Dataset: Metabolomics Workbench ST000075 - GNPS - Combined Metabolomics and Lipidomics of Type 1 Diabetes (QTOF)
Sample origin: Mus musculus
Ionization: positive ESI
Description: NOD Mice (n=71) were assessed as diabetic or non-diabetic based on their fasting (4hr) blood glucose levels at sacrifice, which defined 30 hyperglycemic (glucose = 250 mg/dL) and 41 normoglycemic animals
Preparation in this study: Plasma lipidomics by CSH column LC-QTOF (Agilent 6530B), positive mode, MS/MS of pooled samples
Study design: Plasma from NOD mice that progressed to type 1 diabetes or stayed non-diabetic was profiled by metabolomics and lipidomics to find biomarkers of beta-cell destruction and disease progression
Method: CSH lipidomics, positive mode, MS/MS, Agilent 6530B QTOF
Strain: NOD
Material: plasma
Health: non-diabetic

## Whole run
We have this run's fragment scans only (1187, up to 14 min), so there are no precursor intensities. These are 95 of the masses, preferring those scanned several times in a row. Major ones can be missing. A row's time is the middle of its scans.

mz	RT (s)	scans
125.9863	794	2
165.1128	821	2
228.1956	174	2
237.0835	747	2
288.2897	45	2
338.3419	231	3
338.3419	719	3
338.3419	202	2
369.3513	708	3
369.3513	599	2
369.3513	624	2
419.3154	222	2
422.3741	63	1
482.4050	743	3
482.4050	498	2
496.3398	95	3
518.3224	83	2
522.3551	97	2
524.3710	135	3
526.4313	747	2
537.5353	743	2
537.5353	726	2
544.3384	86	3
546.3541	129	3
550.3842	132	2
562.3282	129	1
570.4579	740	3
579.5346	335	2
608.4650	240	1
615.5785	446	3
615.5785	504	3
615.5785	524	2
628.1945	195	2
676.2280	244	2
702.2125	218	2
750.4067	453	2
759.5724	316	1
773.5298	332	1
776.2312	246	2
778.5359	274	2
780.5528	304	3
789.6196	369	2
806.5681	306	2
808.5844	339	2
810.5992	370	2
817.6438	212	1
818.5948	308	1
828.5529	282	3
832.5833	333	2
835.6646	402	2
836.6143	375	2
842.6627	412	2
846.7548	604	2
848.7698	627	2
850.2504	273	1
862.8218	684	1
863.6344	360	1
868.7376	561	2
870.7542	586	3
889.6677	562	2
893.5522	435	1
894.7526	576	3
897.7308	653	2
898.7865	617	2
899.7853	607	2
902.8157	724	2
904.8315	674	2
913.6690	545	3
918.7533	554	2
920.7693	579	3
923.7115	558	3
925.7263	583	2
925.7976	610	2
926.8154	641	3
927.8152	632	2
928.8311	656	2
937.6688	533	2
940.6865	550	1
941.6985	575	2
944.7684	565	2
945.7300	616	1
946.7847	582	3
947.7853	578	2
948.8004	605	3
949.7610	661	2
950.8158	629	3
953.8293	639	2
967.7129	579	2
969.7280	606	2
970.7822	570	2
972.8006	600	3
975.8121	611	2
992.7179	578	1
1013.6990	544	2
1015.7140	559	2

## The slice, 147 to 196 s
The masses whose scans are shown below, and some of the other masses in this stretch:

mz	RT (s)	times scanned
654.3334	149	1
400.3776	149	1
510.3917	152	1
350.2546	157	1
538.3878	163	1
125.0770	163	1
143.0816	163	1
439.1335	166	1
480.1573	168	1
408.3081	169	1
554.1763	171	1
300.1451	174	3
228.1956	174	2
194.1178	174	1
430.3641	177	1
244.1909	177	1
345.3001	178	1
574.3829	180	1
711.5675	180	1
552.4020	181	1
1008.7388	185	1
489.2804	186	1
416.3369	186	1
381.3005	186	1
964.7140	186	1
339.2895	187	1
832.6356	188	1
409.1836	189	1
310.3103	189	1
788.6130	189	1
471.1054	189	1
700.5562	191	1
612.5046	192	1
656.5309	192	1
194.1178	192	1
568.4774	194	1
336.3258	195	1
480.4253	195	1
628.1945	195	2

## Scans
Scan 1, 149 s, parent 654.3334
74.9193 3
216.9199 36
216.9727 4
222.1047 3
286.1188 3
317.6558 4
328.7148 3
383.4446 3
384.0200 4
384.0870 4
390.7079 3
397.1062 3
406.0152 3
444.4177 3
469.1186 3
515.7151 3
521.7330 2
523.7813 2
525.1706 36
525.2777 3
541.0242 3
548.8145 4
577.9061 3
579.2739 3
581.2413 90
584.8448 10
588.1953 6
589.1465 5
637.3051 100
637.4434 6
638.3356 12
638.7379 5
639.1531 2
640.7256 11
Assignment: Best ion formula, uncertain: C33H54NO8P2+.
Assigned peaks:
  637.3051 = C33H51O8P2+ (loss of NH3)
  581.2413 = C29H43O8P2+ (loss of C4H11N)
Structure candidates for C33H50O8P2 [M+NH4]+, most likely first:
  CC(C)(C)c1ccc(OP2(=O)OCC3(CO2)COP(=O)(Oc2ccc(C(C)(C)C)cc2C(C)(C)C)OC3)c(C(C)(C)C)c1: 0.38
  other: 0.62

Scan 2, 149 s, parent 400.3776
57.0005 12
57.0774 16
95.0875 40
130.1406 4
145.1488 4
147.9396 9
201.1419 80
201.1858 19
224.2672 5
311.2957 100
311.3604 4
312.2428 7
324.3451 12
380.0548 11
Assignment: Ion formula C24H50NO3+; adduct and structure open. Much of the strong signal is not assigned to this ion.

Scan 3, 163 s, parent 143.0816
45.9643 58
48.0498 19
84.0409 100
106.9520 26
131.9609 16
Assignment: C6H11N2O2+; most likely C6H10N2O2 as [M+H]+. No structure assigned. Much of the strong signal is not assigned to this ion.

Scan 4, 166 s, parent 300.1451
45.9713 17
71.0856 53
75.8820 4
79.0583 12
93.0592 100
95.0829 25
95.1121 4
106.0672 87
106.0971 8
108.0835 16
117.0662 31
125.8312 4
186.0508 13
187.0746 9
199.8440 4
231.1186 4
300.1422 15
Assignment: By mass alone: 106.0971 C3H12N3O+, 71.0856 C5H11+. Formula: undetermined. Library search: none.

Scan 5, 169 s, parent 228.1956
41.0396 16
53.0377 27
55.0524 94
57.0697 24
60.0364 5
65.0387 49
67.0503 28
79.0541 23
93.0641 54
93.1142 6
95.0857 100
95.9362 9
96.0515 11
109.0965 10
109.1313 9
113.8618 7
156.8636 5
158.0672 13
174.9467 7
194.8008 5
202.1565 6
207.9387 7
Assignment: Ion formula C13H26NO2+; adduct and structure open.

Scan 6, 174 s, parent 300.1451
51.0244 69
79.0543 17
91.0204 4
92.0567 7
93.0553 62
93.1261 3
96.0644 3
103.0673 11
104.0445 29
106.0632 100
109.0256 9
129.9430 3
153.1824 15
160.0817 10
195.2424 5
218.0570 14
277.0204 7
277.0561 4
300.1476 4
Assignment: By mass alone: 93.0553 C3H9O3+, 79.0543 C6H7+. Formula: undetermined. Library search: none.

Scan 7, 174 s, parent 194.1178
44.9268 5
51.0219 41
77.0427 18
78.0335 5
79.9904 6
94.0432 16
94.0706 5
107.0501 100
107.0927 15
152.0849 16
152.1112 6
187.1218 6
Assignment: Ion formula C11H16NO2+; adduct and structure open.

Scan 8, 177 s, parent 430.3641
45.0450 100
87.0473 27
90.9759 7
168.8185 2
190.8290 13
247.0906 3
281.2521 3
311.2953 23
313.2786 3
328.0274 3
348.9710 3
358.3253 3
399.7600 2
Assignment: Formula candidates: C23H48N3O4+, score 0.13. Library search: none.

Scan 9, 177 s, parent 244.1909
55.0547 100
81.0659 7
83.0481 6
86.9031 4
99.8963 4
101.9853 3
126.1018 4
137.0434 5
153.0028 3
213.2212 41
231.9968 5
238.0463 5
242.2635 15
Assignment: Best ion formula, uncertain: C13H26NO3+.
Assigned peaks:
  83.0481 = C5H7O+ (loss of C8H19NO2)
  55.0547 = C4H7+ (loss of C9H19NO3)

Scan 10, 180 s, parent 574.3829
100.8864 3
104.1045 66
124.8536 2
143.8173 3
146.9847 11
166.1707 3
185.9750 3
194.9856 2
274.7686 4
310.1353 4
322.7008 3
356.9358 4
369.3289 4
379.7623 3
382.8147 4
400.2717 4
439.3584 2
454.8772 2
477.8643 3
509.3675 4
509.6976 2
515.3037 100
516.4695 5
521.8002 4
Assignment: Ion formula C28H58NNaO7P+; adduct and structure open. This ion alone may not settle the call. Much of the strong signal is not assigned to this ion.

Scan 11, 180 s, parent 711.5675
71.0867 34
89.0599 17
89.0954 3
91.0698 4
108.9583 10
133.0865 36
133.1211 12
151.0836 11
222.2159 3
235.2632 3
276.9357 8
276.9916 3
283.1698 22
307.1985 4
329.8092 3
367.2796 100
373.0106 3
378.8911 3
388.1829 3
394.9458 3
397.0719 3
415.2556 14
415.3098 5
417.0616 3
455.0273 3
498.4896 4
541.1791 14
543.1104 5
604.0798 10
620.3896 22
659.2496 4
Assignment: By mass alone: 133.0865 C6H13O3+, 89.0599 C4H9O2+. Formula: undetermined. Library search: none.

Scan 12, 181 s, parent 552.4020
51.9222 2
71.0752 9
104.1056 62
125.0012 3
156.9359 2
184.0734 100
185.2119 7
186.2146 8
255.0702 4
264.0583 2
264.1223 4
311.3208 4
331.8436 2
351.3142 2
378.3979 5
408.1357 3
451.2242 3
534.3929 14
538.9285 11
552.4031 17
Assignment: Fragments are those of a lysophosphatidylcholine. Mass fits LPC 20:0, C28H58NO7P, as [M+H]+.
Assigned peaks:
  552.4031 = C28H59NO7P+ precursor
  534.3929 = C28H57NO6P+ (loss of H2O)
  184.0734 = C5H15NO4P+

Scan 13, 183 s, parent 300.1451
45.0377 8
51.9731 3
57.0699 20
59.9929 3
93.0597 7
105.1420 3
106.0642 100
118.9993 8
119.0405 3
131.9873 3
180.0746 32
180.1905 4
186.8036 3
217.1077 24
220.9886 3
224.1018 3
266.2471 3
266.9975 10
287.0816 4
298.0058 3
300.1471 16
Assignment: By mass alone: 106.0642 C7H8N+, 57.0699 C4H9+. Formula: undetermined. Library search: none.

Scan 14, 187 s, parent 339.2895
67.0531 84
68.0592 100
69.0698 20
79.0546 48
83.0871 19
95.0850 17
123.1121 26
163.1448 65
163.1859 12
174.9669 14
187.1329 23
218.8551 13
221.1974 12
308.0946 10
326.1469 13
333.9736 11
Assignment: Best ion formula, uncertain: C21H39O3+. May be an in-source fragment. Much of the strong signal is not assigned to this ion.

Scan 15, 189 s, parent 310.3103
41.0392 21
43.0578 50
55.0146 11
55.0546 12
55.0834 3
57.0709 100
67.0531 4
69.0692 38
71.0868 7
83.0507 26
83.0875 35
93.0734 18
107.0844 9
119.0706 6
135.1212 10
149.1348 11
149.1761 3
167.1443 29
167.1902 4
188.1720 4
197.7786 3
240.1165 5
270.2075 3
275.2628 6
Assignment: By mass alone: 69.0692 C5H9+, 55.0546 C4H7+, 41.0392 C3H5+. Formula: undetermined. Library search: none.

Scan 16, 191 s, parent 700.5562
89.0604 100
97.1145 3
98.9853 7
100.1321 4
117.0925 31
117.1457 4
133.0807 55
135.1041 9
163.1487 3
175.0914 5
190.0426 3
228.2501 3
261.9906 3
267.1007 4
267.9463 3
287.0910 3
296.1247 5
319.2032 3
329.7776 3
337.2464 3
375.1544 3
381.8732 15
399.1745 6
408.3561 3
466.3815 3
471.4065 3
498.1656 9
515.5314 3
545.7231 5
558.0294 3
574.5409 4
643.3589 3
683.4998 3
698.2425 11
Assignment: C36H78NO11+; most likely C36H74O11 as [M+NH4]+. No structure assigned. Much of the strong signal is not assigned to this ion.

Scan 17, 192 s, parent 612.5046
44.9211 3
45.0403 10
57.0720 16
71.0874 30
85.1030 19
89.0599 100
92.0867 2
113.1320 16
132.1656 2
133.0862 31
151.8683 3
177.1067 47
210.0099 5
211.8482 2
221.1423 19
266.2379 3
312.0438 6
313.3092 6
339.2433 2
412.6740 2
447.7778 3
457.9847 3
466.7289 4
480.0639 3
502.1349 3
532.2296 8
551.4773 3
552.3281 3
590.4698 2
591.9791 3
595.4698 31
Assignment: By mass alone: 133.0862 C6H13O3+, 113.1320 C8H17+, 89.0599 C4H9O2+. Formula: undetermined. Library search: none.

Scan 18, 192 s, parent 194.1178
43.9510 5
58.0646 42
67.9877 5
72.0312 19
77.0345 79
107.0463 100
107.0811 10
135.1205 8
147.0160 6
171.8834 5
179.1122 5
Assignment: C11H16NO2+; most likely C11H15NO2 as [M+H]+. No structure assigned. Much of the strong signal is not assigned to this ion.

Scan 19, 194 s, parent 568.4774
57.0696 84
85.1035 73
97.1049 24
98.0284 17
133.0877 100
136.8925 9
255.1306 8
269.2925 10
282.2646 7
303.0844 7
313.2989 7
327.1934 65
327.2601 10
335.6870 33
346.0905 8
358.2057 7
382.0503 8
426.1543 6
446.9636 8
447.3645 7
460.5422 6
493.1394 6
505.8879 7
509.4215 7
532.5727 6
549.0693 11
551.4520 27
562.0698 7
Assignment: Best ion formula, uncertain: C30H66NO8+.

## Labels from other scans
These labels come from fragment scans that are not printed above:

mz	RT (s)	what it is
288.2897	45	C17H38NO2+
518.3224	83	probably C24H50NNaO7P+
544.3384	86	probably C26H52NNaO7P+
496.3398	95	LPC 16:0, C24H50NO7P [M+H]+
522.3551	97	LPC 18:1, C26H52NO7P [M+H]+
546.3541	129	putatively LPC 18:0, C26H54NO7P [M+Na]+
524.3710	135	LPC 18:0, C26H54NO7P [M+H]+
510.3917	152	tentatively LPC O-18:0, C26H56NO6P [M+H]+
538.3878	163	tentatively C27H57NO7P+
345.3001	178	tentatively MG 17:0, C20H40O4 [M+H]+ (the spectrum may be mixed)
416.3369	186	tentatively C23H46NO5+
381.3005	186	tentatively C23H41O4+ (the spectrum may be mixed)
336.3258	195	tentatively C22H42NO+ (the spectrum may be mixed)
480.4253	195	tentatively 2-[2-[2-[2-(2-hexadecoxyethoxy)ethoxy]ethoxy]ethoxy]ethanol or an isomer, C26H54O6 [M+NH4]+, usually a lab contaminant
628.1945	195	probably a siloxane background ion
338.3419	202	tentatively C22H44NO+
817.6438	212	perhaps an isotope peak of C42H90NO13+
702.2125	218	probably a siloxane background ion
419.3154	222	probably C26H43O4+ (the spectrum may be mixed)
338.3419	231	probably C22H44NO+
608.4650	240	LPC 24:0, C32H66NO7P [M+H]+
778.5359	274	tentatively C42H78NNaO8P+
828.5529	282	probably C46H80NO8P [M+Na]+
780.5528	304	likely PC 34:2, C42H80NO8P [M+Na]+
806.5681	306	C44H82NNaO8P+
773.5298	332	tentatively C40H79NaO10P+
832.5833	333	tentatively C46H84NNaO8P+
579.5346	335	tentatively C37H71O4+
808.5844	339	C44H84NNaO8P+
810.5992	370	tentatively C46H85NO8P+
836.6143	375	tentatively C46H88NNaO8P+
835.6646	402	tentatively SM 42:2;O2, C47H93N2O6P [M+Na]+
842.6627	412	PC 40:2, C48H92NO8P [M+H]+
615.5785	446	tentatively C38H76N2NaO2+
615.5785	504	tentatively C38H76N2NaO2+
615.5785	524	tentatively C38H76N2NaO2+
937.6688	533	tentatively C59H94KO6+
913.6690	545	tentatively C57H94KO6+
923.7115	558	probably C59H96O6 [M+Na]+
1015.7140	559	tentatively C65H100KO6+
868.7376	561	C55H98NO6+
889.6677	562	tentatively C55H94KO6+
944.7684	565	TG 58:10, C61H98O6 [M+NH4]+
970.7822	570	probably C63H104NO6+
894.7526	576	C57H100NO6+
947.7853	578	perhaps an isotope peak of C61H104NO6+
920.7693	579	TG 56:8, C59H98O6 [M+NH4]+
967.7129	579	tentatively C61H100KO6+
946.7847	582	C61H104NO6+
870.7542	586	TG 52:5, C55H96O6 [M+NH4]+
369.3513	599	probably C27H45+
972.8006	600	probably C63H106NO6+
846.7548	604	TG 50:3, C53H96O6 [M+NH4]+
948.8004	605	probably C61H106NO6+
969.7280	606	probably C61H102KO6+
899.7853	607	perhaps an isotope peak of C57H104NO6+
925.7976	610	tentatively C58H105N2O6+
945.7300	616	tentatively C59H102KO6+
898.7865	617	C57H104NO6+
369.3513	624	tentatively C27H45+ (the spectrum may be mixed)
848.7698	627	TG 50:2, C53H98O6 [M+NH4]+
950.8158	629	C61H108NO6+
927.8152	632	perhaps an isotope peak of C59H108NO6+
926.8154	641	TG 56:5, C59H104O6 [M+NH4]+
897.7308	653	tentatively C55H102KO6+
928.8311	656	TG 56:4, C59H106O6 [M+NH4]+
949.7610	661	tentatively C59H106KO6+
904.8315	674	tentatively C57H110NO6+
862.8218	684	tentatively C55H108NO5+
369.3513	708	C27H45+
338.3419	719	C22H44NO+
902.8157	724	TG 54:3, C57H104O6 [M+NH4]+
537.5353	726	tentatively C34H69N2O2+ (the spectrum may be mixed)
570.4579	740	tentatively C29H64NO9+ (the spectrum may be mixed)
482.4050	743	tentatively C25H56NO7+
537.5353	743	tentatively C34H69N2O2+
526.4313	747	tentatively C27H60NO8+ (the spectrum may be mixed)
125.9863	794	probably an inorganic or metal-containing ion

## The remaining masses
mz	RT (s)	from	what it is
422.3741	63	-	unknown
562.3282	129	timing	probably [M+K]+ of the molecule that gives 546.3541 (putatively LPC 18:0)
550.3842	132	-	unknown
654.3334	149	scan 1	tentatively C33H54NO8P2+
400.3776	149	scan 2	probably C24H50NO3+ (the spectrum may be mixed)
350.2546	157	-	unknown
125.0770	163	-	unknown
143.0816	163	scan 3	probably C6H10N2O2 [M+H]+ (the spectrum may be mixed)
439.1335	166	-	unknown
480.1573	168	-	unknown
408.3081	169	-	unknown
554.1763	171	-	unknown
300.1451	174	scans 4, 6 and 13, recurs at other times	unknown (perhaps background, or a peak's tail)
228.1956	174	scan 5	probably C13H26NO2+
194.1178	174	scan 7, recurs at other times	probably C11H16NO2+ (perhaps background, or a peak's tail)
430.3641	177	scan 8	unknown
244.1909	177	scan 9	tentatively C13H26NO3+
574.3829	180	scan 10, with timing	probably [M+Na]+ of the molecule that gives 552.4020 (LPC 20:0)
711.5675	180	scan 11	unknown
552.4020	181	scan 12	LPC 20:0, C28H58NO7P [M+H]+
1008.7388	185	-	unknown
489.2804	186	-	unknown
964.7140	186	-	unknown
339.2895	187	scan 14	tentatively C21H39O3+ (the spectrum may be mixed)
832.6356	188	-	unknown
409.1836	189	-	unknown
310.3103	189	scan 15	unknown
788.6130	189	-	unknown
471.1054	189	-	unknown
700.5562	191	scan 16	probably C36H74O11 [M+NH4]+ (the spectrum may be mixed)
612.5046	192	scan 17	unknown
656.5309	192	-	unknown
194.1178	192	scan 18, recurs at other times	probably C11H15NO2 [M+H]+ (the spectrum may be mixed) (perhaps background, or a peak's tail)
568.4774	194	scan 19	tentatively C30H66NO8+
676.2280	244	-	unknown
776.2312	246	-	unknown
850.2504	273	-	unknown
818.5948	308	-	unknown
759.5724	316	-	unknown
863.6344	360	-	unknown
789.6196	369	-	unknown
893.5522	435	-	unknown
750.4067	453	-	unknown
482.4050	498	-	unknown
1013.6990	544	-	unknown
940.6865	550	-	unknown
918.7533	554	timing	probably [M+NH4]+ of the molecule that gives 923.7115 (C59H96O6)
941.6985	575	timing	probably [M+K]+ of the molecule that gives 920.7693 (TG 56:8)
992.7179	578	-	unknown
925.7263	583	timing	probably [M+Na]+ of the molecule that gives 920.7693 (TG 56:8)
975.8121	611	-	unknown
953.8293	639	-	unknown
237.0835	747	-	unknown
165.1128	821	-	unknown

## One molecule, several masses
- At 129 s, 2 masses probably come from one molecule, putatively LPC 18:0 (C26H54NO7P): 546.3541 [M+Na]+ and 562.3282 [M+K]+.
- At 181 s, 2 masses probably come from one molecule, LPC 20:0 (C28H58NO7P): 552.4020 [M+H]+ and 574.3829 [M+Na]+.
- At 558 s, 2 masses probably come from one molecule, C59H96O6: 923.7115 [M+Na]+ and 918.7533 [M+NH4]+.
- At 579 s, 3 masses probably come from one molecule, TG 56:8 (C59H98O6): 920.7693 [M+NH4]+, 925.7263 [M+Na]+ and 941.6985 [M+K]+.